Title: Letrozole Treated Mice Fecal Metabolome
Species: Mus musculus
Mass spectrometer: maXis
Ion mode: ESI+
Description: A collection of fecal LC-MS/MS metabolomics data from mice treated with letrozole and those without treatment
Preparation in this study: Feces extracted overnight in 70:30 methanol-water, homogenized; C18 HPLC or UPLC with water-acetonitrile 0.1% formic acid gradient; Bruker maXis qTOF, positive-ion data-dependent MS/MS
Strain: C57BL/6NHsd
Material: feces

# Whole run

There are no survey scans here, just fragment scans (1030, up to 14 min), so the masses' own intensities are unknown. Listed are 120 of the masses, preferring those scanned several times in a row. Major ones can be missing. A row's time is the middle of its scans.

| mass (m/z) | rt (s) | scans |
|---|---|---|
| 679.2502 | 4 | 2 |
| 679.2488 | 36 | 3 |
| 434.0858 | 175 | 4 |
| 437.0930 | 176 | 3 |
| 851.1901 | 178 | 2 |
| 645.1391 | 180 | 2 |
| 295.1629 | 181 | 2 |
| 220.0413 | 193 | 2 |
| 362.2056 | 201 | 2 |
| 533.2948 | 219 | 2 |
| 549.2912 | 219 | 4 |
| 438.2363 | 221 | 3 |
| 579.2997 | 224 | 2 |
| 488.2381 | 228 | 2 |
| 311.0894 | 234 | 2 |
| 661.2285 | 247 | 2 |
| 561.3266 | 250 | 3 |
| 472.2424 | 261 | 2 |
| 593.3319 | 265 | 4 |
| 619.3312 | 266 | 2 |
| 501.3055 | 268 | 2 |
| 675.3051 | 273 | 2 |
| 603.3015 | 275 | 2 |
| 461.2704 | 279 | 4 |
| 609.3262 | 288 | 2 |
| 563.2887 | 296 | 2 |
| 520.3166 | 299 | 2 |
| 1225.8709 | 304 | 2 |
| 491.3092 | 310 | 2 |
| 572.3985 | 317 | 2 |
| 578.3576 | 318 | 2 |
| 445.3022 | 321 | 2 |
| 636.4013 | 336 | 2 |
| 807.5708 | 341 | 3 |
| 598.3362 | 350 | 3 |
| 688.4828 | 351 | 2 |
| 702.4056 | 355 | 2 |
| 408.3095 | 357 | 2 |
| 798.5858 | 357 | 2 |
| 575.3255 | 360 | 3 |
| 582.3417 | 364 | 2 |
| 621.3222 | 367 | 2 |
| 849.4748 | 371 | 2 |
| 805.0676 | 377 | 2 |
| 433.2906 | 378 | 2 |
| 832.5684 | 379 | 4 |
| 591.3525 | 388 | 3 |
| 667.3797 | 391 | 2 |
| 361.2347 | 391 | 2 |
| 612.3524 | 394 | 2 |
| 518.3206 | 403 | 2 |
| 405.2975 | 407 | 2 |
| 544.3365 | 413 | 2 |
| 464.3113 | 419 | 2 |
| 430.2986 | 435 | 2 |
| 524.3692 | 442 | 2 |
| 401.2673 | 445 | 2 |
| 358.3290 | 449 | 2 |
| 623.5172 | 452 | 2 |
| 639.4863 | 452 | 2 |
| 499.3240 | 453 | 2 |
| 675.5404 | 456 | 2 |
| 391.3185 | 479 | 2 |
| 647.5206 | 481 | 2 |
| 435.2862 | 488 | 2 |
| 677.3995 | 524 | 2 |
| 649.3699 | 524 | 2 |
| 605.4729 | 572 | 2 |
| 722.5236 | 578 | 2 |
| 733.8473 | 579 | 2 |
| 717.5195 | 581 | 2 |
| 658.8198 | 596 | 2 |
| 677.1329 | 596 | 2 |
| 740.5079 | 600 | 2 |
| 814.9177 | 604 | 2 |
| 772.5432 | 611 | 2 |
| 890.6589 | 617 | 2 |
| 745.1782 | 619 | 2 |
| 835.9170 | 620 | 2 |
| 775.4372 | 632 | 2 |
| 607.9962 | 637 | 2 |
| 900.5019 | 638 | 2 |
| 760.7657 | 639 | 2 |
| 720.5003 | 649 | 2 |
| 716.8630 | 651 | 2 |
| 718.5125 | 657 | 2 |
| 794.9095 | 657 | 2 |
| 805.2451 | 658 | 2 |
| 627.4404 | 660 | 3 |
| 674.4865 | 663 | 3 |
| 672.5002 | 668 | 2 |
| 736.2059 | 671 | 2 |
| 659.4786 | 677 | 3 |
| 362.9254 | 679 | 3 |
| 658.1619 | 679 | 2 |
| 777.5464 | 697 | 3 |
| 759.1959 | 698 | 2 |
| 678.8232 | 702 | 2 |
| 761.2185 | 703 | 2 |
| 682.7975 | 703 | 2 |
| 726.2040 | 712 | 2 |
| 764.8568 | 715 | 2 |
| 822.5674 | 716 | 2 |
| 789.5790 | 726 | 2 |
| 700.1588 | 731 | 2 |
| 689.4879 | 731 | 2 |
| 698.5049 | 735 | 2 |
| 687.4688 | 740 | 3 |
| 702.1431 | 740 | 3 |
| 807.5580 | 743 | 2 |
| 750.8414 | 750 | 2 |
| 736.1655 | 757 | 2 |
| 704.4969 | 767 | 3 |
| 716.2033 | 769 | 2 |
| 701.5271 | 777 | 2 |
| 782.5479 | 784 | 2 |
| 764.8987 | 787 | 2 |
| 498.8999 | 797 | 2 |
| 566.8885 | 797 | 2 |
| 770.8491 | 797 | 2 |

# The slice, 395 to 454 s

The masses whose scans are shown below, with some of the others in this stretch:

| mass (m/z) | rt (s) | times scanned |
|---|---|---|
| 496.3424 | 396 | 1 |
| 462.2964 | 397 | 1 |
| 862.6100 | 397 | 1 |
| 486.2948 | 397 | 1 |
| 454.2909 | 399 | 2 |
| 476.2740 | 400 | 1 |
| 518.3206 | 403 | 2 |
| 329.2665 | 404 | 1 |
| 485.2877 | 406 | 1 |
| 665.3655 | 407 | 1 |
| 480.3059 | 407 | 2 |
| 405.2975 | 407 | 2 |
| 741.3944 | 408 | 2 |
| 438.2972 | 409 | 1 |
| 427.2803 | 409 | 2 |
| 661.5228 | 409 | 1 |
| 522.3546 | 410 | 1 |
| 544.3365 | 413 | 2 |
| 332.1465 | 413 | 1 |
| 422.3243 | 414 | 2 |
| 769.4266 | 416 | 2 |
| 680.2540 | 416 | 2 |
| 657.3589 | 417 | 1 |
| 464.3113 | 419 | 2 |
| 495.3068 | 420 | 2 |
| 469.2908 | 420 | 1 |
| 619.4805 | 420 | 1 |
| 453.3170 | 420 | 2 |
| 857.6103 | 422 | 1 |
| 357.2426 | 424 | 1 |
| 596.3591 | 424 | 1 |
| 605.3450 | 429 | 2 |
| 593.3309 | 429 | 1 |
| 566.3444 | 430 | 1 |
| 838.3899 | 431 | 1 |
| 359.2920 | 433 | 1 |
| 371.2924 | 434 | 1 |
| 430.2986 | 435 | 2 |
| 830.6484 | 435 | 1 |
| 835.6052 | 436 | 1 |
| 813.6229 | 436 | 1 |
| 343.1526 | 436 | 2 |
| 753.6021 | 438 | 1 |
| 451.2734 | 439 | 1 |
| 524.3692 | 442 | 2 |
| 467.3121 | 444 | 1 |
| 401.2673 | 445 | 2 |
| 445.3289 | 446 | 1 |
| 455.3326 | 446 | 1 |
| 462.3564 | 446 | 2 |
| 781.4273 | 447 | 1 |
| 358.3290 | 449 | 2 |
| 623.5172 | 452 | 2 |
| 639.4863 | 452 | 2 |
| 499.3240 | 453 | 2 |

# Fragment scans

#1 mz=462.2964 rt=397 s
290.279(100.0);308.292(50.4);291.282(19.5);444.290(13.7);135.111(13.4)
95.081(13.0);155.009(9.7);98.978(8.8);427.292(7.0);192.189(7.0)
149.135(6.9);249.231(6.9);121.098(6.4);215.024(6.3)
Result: Ion formula C23H45NO6P+; adduct and structure open. (p = 0.92). Likely class: Glycerophospholipids.
Annotated peaks:
- m/z 155.009 C3H8O5P+
- m/z 290.279 C20H36N+ loss of C3H9O6P
- m/z 308.292 C20H38NO+ loss of C3H7O5P

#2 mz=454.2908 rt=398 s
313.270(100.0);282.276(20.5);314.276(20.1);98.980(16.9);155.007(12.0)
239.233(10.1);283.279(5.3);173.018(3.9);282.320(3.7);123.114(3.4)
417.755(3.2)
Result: Level 3: LPE 16:0 | C21H44NO7P | [M+H]+.
Annotated peaks:
- m/z 239.233 C16H31O+
- m/z 282.276 C18H36NO+ loss of C3H9O6P
- m/z 313.270 C19H37O3+ loss of C2H8NO4P

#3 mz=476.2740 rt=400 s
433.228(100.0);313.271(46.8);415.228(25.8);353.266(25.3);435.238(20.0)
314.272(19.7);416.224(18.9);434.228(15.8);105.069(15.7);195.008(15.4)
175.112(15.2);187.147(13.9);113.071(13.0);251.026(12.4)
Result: Appears at about the same time as scan 2, and the two masses fit one molecule, C21H44NO7P, as [M+H]+ there and [M+Na]+ here. So this ion is probably C21H44NNaO7P+.
Annotated peaks:
- m/z 105.069 C8H9+
- m/z 187.147 C14H19+
- m/z 251.026 C6H13NaO7P+
- m/z 313.271 C19H37O3+ loss of C2H7NNaO4P
- m/z 433.228 C19H39NaO7P+ loss of C2H5N

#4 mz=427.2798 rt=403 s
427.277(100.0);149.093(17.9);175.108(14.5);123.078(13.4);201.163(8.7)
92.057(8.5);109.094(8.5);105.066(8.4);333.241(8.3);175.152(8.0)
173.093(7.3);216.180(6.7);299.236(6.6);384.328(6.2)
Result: Ion formula C25H40NaO4+; adduct and structure open. Another ion of the same compound would help confirm this.

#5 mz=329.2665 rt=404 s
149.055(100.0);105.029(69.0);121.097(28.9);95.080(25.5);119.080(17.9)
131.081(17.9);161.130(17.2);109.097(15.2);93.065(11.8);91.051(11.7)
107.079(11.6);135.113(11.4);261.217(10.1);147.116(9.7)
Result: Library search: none. No confident formula. Low-mass fragments fit 119.080 C4H11N2O2+, 107.079 C3H11N2O2+.

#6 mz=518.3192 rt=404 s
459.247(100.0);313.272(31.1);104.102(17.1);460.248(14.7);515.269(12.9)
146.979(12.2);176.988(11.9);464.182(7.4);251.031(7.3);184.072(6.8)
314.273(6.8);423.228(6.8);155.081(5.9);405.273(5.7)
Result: Ion formula C24H50NNaO7P+; adduct and structure open.

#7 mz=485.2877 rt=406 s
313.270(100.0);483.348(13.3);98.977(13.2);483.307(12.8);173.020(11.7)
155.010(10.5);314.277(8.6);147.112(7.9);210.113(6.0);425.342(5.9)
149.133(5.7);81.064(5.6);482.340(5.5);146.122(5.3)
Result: Probably LPG 16:0, C22H45O9P, as [M+H]+. (p = 0.74).
Annotated peaks:
- m/z 313.270 C19H37O3+ loss of C3H9O6P

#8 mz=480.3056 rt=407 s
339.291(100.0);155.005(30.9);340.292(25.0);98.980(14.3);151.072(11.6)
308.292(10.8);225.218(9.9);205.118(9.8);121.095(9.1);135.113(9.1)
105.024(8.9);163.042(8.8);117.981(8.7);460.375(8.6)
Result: Ion formula C23H47NO7P+; adduct and structure open.

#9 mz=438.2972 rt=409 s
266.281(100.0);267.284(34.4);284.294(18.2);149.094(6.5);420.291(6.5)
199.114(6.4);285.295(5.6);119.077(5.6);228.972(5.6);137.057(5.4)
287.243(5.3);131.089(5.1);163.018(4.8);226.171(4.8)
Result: A weak lead: LPE O-16:1, C21H44NO6P, [M+H]+. (p = 0.61).
Annotated peaks:
- m/z 149.094 C10H13O+
- m/z 266.281 C18H36N+ loss of C3H9O6P

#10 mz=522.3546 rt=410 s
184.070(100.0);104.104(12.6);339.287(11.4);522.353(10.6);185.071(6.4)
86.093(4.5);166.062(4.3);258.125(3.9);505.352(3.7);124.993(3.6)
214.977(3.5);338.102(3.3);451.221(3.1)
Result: Level 3: C26H52NO7P | [M+H]+ | LPC 18:1 or isomer. Belongs to lysophosphatidylcholine.
Annotated peaks:
- m/z 166.062 C12H8N+
- m/z 339.287 C21H39O3+ loss of C5H14NO4P
- m/z 522.353 C26H53NO7P+ (precursor)

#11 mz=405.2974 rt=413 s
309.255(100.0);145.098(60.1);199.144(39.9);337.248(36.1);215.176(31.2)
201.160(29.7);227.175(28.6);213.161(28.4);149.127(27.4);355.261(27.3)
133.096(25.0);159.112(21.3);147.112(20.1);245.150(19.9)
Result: Ion formula C25H41O4+; adduct and structure open. A better scan would help confirm this.

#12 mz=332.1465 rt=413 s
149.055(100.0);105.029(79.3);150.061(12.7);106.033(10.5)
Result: Best ion formula, uncertain: C18H22NO5+. Another ion of the same compound would help confirm this. Much of the strong signal is not assigned to this ion.

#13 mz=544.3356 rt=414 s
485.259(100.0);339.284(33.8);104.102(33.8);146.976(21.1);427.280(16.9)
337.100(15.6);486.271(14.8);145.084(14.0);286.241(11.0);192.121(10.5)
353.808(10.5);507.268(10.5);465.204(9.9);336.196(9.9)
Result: Appears at about the same time as scan 10, and the two masses fit one molecule, C26H52NO7P, as [M+H]+ there and [M+Na]+ here. So this ion is probably C26H52NNaO7P+.
Annotated peaks:
- m/z 145.084 C7H13O3+
- m/z 192.121 C8H18NO4+
- m/z 485.259 C23H43NaO7P+ loss of C3H9N

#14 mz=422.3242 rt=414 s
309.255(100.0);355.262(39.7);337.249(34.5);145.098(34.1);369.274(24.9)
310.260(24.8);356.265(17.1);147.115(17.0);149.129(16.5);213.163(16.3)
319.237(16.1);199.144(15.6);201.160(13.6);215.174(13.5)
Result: Likely methyl (3alpha)-3-hydroxy-12-oxocholan-24-oate, COC(=O)CCC(C)C1CCC2C3CCC4CC(O)CCC4(C)C3CC(=O)C12C or a close isomer (C25H40O4, [M+NH4]+). (p = 0.86). Likely class: Steroids and steroid derivatives.
Annotated peaks:
- m/z 145.098 C11H13+
- m/z 147.115 C11H15+
- m/z 201.160 C15H21+
- m/z 213.163 C16H21+
- m/z 309.255 C23H33+
- m/z 319.237 C24H31+
- m/z 337.249 C24H33O+
- m/z 369.274 C25H37O2+ loss of 2 H2O + NH3
Structure candidates for C25H40O4 [M+NH4]+, most likely first:
- methyl (3alpha)-3-hydroxy-12-oxocholan-24-oate, COC(=O)CCC(C)C1CCC2C3CCC4CC(O)CCC4(C)C3CC(=O)C12C (34%)
- COC1CCC2(C)C(CCC3C2CC(=O)C2(C)C(C(C)CCC(=O)O)CCC32)C1 (9%)
- COC(=O)CCC(C)C1CCC2C3CCC4CCCCC4(C)C3C(O)C(=O)C12C (3%)
- other (54%)

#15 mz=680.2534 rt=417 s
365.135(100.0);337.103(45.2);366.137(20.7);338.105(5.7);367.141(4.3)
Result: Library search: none. Formula candidates: C32H42NO15+, score 0.34.

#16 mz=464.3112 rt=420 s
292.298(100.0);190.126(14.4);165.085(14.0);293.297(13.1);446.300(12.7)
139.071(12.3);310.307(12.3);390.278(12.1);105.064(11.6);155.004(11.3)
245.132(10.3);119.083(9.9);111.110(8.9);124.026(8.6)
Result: Best ion formula, uncertain: C23H47NO6P+. (p = 0.55).
Annotated peaks:
- m/z 292.298 C20H38N+ loss of C3H9O6P
- m/z 310.307 C20H40NO+ loss of C3H7O5P
- m/z 446.300 C23H45NO5P+ loss of H2O

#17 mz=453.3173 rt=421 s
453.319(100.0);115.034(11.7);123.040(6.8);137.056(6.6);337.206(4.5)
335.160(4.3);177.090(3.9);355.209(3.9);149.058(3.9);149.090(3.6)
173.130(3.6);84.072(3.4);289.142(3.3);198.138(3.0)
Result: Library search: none. No confident formula. Low-mass fragments fit 173.130 C13H17+, 149.090 C5H13N2O3+.

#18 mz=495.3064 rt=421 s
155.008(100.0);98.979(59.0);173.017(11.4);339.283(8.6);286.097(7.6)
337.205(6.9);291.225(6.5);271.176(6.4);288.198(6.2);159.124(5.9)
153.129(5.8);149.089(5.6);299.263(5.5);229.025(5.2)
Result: Best ion formula, uncertain: C24H48O8P+. (p = 0.86).
Annotated peaks:
- m/z 155.008 C3H8O5P+

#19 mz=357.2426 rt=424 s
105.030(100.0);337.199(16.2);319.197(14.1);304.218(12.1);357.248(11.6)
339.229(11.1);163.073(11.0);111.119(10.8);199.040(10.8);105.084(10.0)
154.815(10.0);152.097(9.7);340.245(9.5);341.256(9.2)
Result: Best ion formula, uncertain: C23H33O3+. Much of the strong signal is not assigned to this ion.

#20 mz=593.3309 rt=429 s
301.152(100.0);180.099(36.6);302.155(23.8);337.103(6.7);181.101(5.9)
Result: C33H45N4O6+; most likely C33H44N4O6 as [M+H]+. No structure assigned. (p = 0.97). Likely class: Tetrapyrroles and derivatives.
Annotated peaks:
- m/z 180.099 C8H12N4O+•
- m/z 301.152 C17H21N2O3+
- m/z 337.103 C20H17O5+
Structure candidates for C33H44N4O6 [M+H]+, most likely first:
- Urobilinogen, CCC1=C(C)C(Cc2[nH]c(Cc3[nH]c(CC4NC(=O)C(C)=C4CC)c(C)c3CCC(=O)O)c(CCC(=O)O)c2C)NC1=O (45%)
- other (55%)

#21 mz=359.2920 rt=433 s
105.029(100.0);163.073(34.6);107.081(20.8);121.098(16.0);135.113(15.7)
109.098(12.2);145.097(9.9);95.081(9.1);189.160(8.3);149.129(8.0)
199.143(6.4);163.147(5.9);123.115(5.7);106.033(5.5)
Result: Best ion formula, uncertain: C24H39O2+. Much of the strong signal is not assigned to this ion.

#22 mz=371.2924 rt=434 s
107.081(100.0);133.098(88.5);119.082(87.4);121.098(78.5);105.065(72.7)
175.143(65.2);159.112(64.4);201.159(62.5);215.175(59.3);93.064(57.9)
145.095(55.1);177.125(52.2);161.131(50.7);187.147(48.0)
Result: Ion formula C25H39O2+; adduct and structure open. A better scan would help confirm this. Much of the strong signal is not assigned to this ion.

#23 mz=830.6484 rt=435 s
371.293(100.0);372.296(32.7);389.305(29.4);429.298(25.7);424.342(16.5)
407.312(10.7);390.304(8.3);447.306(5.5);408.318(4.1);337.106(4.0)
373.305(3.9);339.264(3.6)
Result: Best ion formula, uncertain: C50H88NO8+. Another ion of the same compound would help confirm this. (p = 0.55).
Annotated peaks:
- m/z 371.293 C25H39O2+
- m/z 389.305 C28H39N+•
- m/z 407.312 C25H43O4+
- m/z 447.306 C27H43O5+

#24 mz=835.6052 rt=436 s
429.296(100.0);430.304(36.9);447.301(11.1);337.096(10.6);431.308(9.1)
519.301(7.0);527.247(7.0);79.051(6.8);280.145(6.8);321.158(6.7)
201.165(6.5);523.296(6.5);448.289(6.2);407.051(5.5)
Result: Ion formula C50H84NaO8+; adduct and structure open. Another ion of the same compound would help confirm this. (p = 0.91).
Annotated peaks:
- m/z 430.304 C27H42O4+•
- m/z 519.301 C31H44NaO5+
- m/z 523.296 C30H44NaO6+

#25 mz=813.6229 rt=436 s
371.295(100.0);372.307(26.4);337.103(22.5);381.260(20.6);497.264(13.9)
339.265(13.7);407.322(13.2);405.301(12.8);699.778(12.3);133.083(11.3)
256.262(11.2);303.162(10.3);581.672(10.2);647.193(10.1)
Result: Ion formula C50H85O8+; adduct and structure open. A better scan would help confirm this.

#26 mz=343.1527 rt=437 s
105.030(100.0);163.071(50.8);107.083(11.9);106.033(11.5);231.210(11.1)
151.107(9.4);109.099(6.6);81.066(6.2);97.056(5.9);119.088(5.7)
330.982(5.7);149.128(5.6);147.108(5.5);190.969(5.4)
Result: Ion formula C20H23O5+; adduct and structure open. A better scan would help confirm this. Much of the strong signal is not assigned to this ion.

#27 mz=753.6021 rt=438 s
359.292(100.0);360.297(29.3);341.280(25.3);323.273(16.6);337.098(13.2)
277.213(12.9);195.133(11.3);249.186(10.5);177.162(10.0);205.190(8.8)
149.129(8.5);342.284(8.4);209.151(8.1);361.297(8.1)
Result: Ion formula C48H81O6+; adduct and structure open. (p = 1.00).
Annotated peaks:
- m/z 177.162 C13H21+
- m/z 209.151 C13H21O2+
- m/z 277.213 C18H29O2+
- m/z 341.280 C24H37O+
- m/z 359.292 C24H39O2+

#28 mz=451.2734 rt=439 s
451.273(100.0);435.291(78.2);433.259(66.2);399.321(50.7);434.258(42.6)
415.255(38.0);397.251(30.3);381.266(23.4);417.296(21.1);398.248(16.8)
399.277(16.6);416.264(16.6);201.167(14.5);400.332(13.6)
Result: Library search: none. No confident formula. Neutral losses: H2O to 433.259.

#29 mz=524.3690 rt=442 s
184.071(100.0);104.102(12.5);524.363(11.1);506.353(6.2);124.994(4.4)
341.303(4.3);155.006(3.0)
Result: Ion formula C26H55NO7P+; adduct and structure open. (p = 0.98). Likely class: Glycerophospholipids. A better scan would help confirm this.
Annotated peaks:
- m/z 184.071 C5H15NO4P+
- m/z 506.353 C26H53NO6P+ loss of H2O
- m/z 524.363 C26H55NO7P+ (precursor)

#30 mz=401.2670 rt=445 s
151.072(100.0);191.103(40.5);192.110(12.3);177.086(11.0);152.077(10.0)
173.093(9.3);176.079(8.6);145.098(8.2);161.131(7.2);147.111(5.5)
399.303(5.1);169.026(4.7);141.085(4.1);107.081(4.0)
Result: C25H37O4+; most likely C25H36O4 as [M+H]+. No structure assigned. Much of the strong signal is not assigned to this ion.

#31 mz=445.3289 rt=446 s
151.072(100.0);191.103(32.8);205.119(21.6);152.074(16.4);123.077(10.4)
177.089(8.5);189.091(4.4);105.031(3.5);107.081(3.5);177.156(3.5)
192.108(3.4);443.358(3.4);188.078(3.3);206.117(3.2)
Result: Best ion formula, uncertain: C28H45O4+. A better scan would help confirm this. Much of the strong signal is not assigned to this ion.

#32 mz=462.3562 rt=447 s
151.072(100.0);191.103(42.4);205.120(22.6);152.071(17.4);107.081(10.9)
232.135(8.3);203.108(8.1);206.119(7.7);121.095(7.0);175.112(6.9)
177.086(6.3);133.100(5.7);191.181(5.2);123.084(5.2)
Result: Ion formula C28H48NO4+; adduct and structure open. A better scan would help confirm this. Much of the strong signal is not assigned to this ion.

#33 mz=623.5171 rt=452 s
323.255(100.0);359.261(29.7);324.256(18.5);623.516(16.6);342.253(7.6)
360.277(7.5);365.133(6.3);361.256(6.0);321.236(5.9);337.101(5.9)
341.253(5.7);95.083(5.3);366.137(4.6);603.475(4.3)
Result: Ion formula C36H72NaO6+; adduct and structure open. A better scan would help confirm this. (p = 0.92).
Annotated peaks:
- m/z 321.236 C18H34NaO3+
- m/z 323.255 C20H35O3+
- m/z 361.256 C19H37O6+
- m/z 623.516 C36H72NaO6+ (precursor)

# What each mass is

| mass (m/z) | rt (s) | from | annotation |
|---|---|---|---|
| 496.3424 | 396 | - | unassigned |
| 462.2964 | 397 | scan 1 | C23H45NO6P+ |
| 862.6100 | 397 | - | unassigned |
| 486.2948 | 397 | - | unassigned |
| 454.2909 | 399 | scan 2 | LPE 16:0, C21H44NO7P [M+H]+ |
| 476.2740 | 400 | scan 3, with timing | probably [M+Na]+ of the molecule that gives 454.2909 (LPE 16:0) |
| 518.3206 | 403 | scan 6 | probably C24H50NNaO7P+ |
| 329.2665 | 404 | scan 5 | unassigned |
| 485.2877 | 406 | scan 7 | likely LPG 16:0, C22H45O9P [M+H]+ |
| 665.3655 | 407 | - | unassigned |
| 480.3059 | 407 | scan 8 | probably C23H47NO7P+ |
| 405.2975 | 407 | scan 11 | probably C25H41O4+ |
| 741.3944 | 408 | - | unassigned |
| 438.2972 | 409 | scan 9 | tentatively LPE O-16:1, C21H44NO6P [M+H]+ |
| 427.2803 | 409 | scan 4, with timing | probably [M+Na]+ of the molecule that gives 422.3243 (C25H40O4) |
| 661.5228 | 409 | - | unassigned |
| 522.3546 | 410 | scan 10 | tentatively LPC 18:1 or an isomer, C26H52NO7P [M+H]+ |
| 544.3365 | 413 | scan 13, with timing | probably [M+Na]+ of the molecule that gives 522.3546 (tentatively LPC 18:1 or an isomer) |
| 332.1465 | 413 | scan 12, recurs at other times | tentatively C18H22NO5+ (the spectrum may be mixed) (perhaps background, or a peak's tail) |
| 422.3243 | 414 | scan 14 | likely methyl (3alpha)-3-hydroxy-12-oxocholan-24-oate or an isomer, C25H40O4 [M+NH4]+ |
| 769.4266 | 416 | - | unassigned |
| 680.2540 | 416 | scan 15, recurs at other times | unassigned (perhaps background, or a peak's tail) |
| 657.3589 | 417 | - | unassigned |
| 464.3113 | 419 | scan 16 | tentatively C23H47NO6P+ |
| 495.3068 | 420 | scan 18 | tentatively C24H48O8P+ |
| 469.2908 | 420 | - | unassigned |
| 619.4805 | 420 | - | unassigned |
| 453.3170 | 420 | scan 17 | unassigned |
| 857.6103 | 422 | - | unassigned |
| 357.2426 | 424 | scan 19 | tentatively C23H33O3+ (the spectrum may be mixed) |
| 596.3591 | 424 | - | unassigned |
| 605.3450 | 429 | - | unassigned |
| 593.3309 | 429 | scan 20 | probably C33H44N4O6 [M+H]+ |
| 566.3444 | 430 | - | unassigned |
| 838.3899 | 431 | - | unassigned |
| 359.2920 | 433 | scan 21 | tentatively C24H39O2+ (the spectrum may be mixed) |
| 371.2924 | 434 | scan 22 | probably C25H39O2+ (the spectrum may be mixed) |
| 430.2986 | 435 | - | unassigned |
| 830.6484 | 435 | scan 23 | tentatively C50H88NO8+ |
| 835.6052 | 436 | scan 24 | probably C50H84NaO8+ |
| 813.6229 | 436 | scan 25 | probably C50H85O8+ |
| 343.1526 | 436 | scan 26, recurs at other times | probably C20H23O5+ (the spectrum may be mixed) (perhaps background, or a peak's tail) |
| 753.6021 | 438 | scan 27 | C48H81O6+ |
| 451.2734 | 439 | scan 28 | unassigned |
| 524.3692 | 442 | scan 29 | probably C26H55NO7P+ |
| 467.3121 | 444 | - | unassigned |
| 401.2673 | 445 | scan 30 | probably C25H36O4 [M+H]+ (the spectrum may be mixed) |
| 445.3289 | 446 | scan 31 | tentatively C28H45O4+ (the spectrum may be mixed) |
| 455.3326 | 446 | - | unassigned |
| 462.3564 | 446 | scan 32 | probably C28H48NO4+ (the spectrum may be mixed) |
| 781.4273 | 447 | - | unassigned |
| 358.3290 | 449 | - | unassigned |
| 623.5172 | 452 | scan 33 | probably C36H72NaO6+ |
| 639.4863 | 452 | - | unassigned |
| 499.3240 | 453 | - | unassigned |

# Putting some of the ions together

- At 399 s, 2 masses probably come from one molecule, LPE 16:0 (C21H44NO7P): 454.2909 [M+H]+ and 476.2740 [M+Na]+.
- At 410 s, 2 masses probably come from one molecule, tentatively LPC 18:1 or an isomer (C26H52NO7P): 522.3546 [M+H]+ and 544.3365 [M+Na]+.
- At 414 s, 2 masses probably come from one molecule, likely methyl (3alpha)-3-hydroxy-12-oxocholan-24-oate or an isomer (C25H40O4): 422.3243 [M+NH4]+ and 427.2803 [M+Na]+.